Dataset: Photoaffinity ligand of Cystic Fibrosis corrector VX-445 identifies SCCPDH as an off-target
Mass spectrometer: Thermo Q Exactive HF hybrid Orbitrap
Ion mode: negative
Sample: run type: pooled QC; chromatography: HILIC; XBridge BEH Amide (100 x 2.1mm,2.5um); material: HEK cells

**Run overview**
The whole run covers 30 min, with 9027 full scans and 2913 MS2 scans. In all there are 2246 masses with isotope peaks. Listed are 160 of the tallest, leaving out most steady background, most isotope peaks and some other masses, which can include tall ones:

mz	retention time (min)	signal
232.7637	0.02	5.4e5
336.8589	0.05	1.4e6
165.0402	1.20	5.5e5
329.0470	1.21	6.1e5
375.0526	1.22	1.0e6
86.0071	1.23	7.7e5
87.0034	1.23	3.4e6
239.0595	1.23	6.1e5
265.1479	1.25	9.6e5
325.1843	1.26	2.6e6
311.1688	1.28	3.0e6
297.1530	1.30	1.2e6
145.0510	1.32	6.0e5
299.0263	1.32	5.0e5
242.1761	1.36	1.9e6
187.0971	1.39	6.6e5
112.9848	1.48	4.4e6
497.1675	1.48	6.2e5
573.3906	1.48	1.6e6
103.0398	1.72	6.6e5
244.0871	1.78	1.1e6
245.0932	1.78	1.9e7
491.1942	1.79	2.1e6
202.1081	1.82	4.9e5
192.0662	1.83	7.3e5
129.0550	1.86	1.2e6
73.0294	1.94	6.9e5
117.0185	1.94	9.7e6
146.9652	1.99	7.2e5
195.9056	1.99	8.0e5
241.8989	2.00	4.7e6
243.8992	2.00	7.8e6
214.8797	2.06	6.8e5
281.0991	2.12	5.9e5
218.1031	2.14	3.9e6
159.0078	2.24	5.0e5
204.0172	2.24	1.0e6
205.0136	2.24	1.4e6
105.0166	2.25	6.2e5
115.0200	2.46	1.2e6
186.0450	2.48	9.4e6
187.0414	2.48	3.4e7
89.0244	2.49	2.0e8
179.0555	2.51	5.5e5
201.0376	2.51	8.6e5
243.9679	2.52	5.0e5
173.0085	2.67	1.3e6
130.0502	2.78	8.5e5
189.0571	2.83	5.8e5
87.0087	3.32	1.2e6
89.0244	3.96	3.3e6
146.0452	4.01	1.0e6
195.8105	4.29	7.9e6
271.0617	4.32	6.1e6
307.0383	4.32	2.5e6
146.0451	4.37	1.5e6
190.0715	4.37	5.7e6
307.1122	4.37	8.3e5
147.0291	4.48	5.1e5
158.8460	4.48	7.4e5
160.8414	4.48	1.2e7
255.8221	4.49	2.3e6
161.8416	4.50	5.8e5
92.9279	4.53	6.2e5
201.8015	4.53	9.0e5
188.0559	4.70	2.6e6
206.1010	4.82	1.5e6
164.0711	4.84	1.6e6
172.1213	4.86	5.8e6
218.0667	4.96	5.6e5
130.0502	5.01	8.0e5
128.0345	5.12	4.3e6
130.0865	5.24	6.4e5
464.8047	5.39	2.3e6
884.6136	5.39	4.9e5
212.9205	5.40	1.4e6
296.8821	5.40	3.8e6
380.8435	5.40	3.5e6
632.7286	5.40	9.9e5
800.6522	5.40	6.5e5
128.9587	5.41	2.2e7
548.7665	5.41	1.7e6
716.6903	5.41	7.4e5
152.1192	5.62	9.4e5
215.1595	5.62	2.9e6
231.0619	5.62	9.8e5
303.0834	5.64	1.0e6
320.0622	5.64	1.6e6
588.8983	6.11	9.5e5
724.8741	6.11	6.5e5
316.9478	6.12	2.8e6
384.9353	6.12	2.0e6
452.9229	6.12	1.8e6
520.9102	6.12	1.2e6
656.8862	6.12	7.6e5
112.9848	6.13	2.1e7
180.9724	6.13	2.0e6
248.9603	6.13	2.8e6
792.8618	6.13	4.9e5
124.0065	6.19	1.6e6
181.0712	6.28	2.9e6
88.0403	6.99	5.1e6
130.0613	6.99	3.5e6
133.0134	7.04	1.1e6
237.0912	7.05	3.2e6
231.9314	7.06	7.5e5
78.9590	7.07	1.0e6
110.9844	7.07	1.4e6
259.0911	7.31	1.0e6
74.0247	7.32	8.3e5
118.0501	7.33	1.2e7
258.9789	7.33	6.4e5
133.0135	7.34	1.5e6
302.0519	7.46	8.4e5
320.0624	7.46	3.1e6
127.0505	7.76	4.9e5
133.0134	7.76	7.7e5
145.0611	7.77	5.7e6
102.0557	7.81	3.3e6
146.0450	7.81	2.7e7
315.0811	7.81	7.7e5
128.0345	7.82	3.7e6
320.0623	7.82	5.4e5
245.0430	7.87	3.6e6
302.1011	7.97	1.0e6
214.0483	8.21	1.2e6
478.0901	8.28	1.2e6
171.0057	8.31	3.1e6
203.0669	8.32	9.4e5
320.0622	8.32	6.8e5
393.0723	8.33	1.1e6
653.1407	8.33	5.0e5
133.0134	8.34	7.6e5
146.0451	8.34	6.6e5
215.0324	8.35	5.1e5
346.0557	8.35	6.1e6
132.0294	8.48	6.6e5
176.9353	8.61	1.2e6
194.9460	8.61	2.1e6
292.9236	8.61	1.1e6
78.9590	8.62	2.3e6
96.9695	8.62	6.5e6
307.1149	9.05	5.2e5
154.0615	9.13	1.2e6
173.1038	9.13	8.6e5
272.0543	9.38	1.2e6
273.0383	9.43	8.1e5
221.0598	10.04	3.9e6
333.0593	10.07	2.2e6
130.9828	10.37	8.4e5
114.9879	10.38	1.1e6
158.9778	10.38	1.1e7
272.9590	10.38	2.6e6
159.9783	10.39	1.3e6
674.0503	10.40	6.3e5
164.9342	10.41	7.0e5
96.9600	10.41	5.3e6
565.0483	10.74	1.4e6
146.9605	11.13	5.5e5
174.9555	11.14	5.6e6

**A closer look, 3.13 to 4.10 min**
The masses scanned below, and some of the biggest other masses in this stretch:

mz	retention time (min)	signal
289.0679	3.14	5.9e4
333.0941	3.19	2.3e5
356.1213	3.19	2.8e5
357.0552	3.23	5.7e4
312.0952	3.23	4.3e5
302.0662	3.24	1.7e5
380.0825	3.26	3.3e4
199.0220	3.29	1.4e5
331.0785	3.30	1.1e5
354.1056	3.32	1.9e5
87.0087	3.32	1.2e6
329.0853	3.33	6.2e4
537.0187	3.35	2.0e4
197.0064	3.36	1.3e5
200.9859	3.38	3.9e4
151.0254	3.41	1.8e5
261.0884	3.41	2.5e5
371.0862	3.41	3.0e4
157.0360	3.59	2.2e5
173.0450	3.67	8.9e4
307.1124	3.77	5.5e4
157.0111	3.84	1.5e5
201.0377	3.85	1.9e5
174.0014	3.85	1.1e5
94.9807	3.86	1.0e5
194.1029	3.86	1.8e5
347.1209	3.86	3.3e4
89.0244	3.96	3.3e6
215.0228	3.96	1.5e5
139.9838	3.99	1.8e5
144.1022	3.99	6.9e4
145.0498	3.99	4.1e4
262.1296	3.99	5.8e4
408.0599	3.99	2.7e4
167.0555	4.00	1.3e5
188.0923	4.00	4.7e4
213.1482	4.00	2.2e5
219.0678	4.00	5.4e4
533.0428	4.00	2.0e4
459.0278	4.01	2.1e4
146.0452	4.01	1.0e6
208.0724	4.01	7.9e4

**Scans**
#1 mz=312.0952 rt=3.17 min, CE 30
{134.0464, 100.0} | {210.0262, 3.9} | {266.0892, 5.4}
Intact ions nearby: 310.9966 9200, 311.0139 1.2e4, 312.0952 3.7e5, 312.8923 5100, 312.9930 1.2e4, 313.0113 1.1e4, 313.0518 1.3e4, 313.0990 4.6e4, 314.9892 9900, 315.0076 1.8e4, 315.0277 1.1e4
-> Composition C11H14N5O6-; not identified further.
Annotated peaks: m/z 266.0892 C10H12N5O4- loss of CH2O2

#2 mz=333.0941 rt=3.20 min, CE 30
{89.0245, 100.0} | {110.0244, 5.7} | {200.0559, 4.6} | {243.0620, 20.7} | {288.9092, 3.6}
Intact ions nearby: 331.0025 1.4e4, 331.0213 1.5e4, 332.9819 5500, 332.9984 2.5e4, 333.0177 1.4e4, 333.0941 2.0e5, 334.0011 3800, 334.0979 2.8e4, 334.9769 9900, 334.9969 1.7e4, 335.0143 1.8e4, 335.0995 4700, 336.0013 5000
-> Composition C12H17N2O9-; not identified further.
Annotated peaks: m/z 243.0620 C9H11N2O6- loss of C3H6O3; m/z 200.0559 C8H10NO5- loss of C4H7NO4; m/z 110.0244 C5H4NO2-; m/z 89.0245 C3H5O3-

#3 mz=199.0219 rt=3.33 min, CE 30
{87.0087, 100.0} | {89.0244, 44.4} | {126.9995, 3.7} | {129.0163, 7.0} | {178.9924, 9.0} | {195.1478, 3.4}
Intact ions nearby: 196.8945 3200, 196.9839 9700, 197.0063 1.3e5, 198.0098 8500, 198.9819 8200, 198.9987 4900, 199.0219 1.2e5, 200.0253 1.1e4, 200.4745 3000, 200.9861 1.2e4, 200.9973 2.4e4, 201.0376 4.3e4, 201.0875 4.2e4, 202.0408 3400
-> No confident formula. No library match.

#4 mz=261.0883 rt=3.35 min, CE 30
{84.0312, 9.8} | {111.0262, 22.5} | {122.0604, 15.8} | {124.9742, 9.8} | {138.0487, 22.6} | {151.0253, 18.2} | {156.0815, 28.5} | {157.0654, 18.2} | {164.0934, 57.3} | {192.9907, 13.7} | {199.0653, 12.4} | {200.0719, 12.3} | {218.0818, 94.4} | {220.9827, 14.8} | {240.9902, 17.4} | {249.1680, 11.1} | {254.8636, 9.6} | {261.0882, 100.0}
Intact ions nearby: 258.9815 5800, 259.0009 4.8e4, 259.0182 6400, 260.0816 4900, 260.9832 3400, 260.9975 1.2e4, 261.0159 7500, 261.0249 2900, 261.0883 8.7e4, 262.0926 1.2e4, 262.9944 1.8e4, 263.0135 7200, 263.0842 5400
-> Best ion formula, uncertain: C13H13N2O4-.
Annotated peaks: m/z 261.0882 C13H13N2O4- (precursor); m/z 218.0818 C12H12NO3- loss of HNCO; m/z 200.0719 C12H10NO2- loss of CH3NO2; m/z 157.0654 C11H9O- loss of C2H4N2O3; m/z 156.0815 C11H10N- loss of C2H3NO4; m/z 122.0604 C7H8NO- loss of C6H5NO3
Possible structures for C13H14N2O4 [M-H]- (probability): O=C1NC(=O)C(CCO)(Cc2ccccc2)C(=O)N1 (in silico): 14%; other: 86%

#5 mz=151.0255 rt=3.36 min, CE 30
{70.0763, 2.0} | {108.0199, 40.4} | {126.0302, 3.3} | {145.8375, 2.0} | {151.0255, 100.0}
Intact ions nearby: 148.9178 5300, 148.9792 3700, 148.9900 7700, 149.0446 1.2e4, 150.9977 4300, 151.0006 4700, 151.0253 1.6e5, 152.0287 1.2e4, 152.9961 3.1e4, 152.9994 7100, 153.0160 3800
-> Ion C5H3N4O2-, likely [M-H]- of C5H4N4O2; structure open.
Annotated peaks: m/z 151.0255 C5H3N4O2- (precursor); m/z 108.0199 C4H2N3O- loss of HNCO
Possible structures for C5H4N4O2 [M-H]- (probability): Oxypurinol, O=c1nc2[nH][nH]cc-2c(=O)[nH]1: 38%; other: 62%

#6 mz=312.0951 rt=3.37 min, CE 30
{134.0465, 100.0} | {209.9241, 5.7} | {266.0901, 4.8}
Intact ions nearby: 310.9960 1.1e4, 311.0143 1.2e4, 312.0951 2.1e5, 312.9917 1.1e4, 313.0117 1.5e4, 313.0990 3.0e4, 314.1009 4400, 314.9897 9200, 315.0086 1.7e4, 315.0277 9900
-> Composition C11H14N5O6-; not identified further.
Annotated peaks: m/z 266.0901 C10H12N5O4- loss of CH2O2

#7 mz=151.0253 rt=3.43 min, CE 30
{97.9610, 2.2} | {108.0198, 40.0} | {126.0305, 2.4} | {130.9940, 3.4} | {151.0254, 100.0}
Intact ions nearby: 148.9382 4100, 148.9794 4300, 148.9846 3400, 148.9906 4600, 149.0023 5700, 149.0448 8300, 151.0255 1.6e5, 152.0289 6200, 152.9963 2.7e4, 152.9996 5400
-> Ion C5H3N4O2-, likely [M-H]- of C5H4N4O2; structure open.
Annotated peaks: m/z 151.0254 C5H3N4O2- (precursor); m/z 108.0198 C4H2N3O- loss of HNCO
Possible structures for C5H4N4O2 [M-H]- (probability): Oxypurinol, O=c1nc2[nH][nH]cc-2c(=O)[nH]1: 18%; other: 82%

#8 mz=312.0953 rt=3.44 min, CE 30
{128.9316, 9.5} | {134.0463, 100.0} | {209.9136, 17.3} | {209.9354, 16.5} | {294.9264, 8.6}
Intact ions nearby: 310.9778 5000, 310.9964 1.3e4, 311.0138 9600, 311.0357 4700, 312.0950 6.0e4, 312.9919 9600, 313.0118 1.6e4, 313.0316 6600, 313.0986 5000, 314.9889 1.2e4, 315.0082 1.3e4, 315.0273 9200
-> Best ion formula, uncertain: C11H14N5O6-.

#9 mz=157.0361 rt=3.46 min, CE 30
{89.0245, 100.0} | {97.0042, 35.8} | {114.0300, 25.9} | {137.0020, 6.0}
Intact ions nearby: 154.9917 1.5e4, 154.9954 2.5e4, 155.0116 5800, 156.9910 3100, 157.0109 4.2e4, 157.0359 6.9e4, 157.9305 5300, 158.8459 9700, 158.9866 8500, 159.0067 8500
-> [M-H]- of C4H6N4O3; a weak lead is Allantoin, NC(=O)NC1N=C(O)N=C1O or something close to it.
Annotated peaks: m/z 114.0300 C3H4N3O2- loss of HNCO; m/z 97.0042 C3HN2O2- loss of CH4N2O
Possible structures for C4H6N4O3 [M-H]- (probability): Allantoin, NC(=O)NC1N=C(O)N=C1O: 49%; other: 51%

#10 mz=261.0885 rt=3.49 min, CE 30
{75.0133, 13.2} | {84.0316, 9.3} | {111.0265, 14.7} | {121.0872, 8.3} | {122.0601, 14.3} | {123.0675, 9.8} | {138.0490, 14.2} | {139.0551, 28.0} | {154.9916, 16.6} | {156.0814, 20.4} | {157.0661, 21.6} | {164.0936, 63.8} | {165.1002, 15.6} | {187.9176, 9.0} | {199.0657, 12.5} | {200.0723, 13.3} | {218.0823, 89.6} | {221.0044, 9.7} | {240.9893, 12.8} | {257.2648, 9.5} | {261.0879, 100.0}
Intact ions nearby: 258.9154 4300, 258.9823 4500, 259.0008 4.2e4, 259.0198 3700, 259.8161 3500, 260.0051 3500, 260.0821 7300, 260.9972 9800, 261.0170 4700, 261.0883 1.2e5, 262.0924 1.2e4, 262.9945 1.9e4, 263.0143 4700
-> Best ion formula, uncertain: C13H13N2O4-.

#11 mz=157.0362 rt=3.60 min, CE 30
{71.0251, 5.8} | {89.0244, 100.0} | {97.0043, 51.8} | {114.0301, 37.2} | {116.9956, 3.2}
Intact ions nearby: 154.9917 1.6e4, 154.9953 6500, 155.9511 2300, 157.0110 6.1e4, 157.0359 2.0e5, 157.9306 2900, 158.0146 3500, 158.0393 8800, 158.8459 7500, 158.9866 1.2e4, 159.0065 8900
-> [M-H]- of C4H6N4O3; a weak lead is Allantoin, NC(=O)NC1N=C(O)N=C1O or something close to it.
Annotated peaks: m/z 114.0301 C3H4N3O2- loss of HNCO; m/z 97.0043 C3HN2O2- loss of CH4N2O; m/z 71.0251 C2H3N2O- loss of C2H2N2O2
Possible structures for C4H6N4O3 [M-H]- (probability): Allantoin, NC(=O)NC1N=C(O)N=C1O: 49%; other: 51%

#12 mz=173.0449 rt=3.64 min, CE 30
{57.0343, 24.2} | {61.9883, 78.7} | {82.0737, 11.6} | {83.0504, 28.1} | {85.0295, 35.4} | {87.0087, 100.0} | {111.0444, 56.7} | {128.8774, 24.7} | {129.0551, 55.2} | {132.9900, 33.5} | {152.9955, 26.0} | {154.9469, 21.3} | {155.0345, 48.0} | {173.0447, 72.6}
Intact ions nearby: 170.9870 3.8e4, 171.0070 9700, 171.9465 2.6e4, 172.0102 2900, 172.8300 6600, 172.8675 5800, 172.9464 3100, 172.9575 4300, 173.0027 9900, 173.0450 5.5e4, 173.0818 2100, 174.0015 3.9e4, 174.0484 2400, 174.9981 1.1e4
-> Composition C7H9O5-; not identified further.
Annotated peaks: m/z 173.0447 C7H9O5- (precursor); m/z 155.0345 C7H7O4- loss of H2O; m/z 129.0551 C6H9O3- loss of CO2; m/z 111.0444 C6H7O2- loss of CH2O3; m/z 87.0087 C3H3O3- loss of C4H6O2; m/z 85.0295 C4H5O2- loss of C3H4O3; m/z 83.0504 C5H7O- loss of C2H2O4; m/z 57.0343 C3H5O- loss of C4H4O4

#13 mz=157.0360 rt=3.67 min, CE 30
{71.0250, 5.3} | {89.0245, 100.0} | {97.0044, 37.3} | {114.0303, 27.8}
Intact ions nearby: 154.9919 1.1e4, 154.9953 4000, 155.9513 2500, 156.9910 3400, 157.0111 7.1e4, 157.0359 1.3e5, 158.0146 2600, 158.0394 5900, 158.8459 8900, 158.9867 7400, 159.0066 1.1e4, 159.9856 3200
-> [M-H]- of C4H6N4O3; a weak lead is Allantoin, NC(=O)NC1N=C(O)N=C1O or something close to it.
Annotated peaks: m/z 114.0303 C3H4N3O2- loss of HNCO; m/z 97.0044 C3HN2O2- loss of CH4N2O; m/z 71.0250 C2H3N2O- loss of C2H2N2O2
Possible structures for C4H6N4O3 [M-H]- (probability): Allantoin, NC(=O)NC1N=C(O)N=C1O: 49%; other: 51%

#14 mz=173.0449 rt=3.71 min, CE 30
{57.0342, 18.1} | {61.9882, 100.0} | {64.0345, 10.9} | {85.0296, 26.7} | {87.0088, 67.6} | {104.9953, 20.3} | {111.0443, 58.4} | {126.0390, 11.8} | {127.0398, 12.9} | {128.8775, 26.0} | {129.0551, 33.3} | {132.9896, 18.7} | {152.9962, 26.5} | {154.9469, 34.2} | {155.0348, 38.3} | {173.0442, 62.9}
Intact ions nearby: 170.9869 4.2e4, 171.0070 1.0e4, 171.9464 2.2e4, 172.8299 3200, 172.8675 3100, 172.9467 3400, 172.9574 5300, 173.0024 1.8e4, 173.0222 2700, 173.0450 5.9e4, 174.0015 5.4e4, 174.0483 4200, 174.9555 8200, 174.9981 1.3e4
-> Composition C7H9O5-; not identified further.
Annotated peaks: m/z 173.0442 C7H9O5- (precursor); m/z 155.0348 C7H7O4- loss of H2O; m/z 129.0551 C6H9O3- loss of CO2; m/z 127.0398 C6H7O3- loss of CH2O2; m/z 111.0443 C6H7O2- loss of CH2O3; m/z 87.0088 C3H3O3- loss of C4H6O2; m/z 85.0296 C4H5O2- loss of C3H4O3; m/z 57.0342 C3H5O- loss of C4H4O4

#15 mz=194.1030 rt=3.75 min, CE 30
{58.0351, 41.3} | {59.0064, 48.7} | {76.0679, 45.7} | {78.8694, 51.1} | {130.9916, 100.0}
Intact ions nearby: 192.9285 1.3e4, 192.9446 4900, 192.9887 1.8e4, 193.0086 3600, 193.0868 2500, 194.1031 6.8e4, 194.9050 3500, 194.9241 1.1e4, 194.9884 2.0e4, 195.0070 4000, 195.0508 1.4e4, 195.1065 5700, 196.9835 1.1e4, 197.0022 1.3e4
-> Best ion formula, uncertain: C7H16NO5-. Some main peaks are unassigned, so the spectrum may be mixed.

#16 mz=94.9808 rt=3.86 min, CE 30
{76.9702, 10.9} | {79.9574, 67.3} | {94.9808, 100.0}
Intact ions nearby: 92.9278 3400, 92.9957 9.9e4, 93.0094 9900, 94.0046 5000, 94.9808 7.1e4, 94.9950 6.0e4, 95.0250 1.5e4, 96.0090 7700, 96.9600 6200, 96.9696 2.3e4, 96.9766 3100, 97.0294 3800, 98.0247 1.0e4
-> [M-H]- of CH4O3S; best candidate, uncertain: Methanesulfonic acid, CS(=O)(=O)O. A better scan would help confirm this. The spectrum may be mixed.
Annotated peaks: m/z 94.9808 CH3O3S- (precursor); m/z 76.9702 CHO2S- loss of H2O
Possible structures for CH4O3S [M-H]- (probability): Methanesulfonic acid, CS(=O)(=O)O: 51%; methanesulfinoperoxoic acid, CS(=O)OO: 6%; 3-hydroxy-3-methyldioxathiirane, CS1(O)OO1: 3%; other: 40%

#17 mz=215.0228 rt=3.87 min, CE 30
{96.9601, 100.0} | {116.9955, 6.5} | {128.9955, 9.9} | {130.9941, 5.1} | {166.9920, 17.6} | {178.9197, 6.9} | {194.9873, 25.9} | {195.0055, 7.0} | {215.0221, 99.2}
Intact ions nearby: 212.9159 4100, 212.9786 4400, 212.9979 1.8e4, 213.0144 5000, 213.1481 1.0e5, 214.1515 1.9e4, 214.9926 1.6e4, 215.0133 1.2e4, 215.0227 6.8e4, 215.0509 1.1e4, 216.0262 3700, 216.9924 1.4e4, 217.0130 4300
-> Ion C5H11O7S-, likely [M-H]- of C5H12O7S; structure open.
Annotated peaks: m/z 215.0221 C5H11O7S- (precursor); m/z 96.9601 HO4S- loss of C5H10O3
Possible structures for C5H12O7S [M-H]- (probability): [3-hydroxy-2,2-bis(hydroxymethyl)propyl] hydrogen sulfate, O=S(=O)(O)OCC(CO)(CO)CO (in silico): 7%; CC(O)C(O)C(O)COS(=O)(=O)O (in silico): 3%; other: 90%

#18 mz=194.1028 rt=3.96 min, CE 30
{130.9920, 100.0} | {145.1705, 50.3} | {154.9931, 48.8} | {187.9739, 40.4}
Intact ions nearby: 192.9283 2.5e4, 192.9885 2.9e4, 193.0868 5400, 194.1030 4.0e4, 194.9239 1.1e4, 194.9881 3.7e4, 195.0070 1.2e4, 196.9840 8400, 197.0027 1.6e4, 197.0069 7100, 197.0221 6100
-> Best ion formula, uncertain: C7H16NO5-. Some main peaks are unassigned, so the spectrum may be mixed.

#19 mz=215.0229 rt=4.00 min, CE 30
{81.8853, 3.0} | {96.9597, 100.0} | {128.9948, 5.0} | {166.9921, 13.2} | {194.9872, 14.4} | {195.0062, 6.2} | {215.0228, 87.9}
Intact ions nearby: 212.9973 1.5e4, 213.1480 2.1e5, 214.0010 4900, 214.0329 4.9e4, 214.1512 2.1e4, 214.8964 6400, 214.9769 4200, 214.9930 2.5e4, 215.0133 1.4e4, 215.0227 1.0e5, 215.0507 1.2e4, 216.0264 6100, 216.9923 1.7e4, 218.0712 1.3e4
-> Ion C5H11O7S-, likely [M-H]- of C5H12O7S; structure open.
Annotated peaks: m/z 215.0228 C5H11O7S- (precursor); m/z 96.9597 HO4S- loss of C5H10O3
Possible structures for C5H12O7S [M-H]- (probability): [3-hydroxy-2,2-bis(hydroxymethyl)propyl] hydrogen sulfate, O=S(=O)(O)OCC(CO)(CO)CO (in silico): 7%; CC(O)C(O)C(O)COS(=O)(=O)O (in silico): 3%; other: 90%

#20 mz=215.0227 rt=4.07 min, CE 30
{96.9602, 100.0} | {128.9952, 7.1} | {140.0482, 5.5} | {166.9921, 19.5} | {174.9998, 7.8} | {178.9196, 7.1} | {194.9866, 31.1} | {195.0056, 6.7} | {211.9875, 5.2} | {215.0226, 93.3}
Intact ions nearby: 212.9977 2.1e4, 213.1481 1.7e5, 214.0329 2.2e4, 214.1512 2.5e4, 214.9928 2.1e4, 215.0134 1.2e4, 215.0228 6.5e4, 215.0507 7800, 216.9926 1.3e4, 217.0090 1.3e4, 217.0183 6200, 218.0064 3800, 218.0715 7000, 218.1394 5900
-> Ion C5H11O7S-, likely [M-H]- of C5H12O7S; structure open.
Annotated peaks: m/z 215.0226 C5H11O7S- (precursor); m/z 96.9602 HO4S- loss of C5H10O3
Possible structures for C5H12O7S [M-H]- (probability): [3-hydroxy-2,2-bis(hydroxymethyl)propyl] hydrogen sulfate, O=S(=O)(O)OCC(CO)(CO)CO (in silico): 7%; CC(O)C(O)C(O)COS(=O)(=O)O (in silico): 3%; other: 90%

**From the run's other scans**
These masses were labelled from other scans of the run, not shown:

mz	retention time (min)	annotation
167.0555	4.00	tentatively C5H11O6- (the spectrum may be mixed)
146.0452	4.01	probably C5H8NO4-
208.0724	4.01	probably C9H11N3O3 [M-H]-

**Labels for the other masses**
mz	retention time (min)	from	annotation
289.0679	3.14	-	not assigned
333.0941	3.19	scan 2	C12H17N2O9-
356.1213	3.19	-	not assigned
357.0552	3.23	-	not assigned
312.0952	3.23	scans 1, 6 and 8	C11H14N5O6-, which with 302.0662 and 380.0825 fits [M+HCOO]- of C10H13N5O4
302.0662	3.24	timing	probably [M+Cl]- of the molecule that gives 312.0952 (C10H13N5O4)
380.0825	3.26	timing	probably [M+HCOO+HCOONa]- of the molecule that gives 312.0952 (C10H13N5O4)
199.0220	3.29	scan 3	not assigned
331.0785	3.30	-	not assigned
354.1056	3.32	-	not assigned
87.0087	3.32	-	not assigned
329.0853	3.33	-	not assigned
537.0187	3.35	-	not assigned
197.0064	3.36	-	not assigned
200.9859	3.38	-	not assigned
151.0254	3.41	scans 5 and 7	probably C5H4N4O2 [M-H]-
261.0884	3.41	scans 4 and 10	tentatively C13H13N2O4-
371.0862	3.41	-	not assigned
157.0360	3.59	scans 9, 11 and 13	tentatively Allantoin or an isomer, C4H6N4O3 [M-H]-
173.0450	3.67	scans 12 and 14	C7H9O5-
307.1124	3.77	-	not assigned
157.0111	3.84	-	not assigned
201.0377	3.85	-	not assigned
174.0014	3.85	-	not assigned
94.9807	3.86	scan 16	tentatively Methanesulfonic acid, CH4O3S [M-H]- (the spectrum may be mixed), usually a lab contaminant
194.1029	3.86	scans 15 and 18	tentatively C7H16NO5- (the spectrum may be mixed)
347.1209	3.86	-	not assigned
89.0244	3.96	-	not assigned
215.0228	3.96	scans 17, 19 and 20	probably C5H12O7S [M-H]-
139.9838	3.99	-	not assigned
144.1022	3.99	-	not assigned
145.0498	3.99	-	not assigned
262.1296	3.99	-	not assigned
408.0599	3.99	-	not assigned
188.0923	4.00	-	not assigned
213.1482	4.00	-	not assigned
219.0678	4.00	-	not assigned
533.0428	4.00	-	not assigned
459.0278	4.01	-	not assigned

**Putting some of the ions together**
- At 3.23 min, 3 masses probably come from one molecule, C10H13N5O4: 312.0952 [M+HCOO]-, 302.0662 [M+Cl]- and 380.0825 [M+HCOO+HCOONa]-.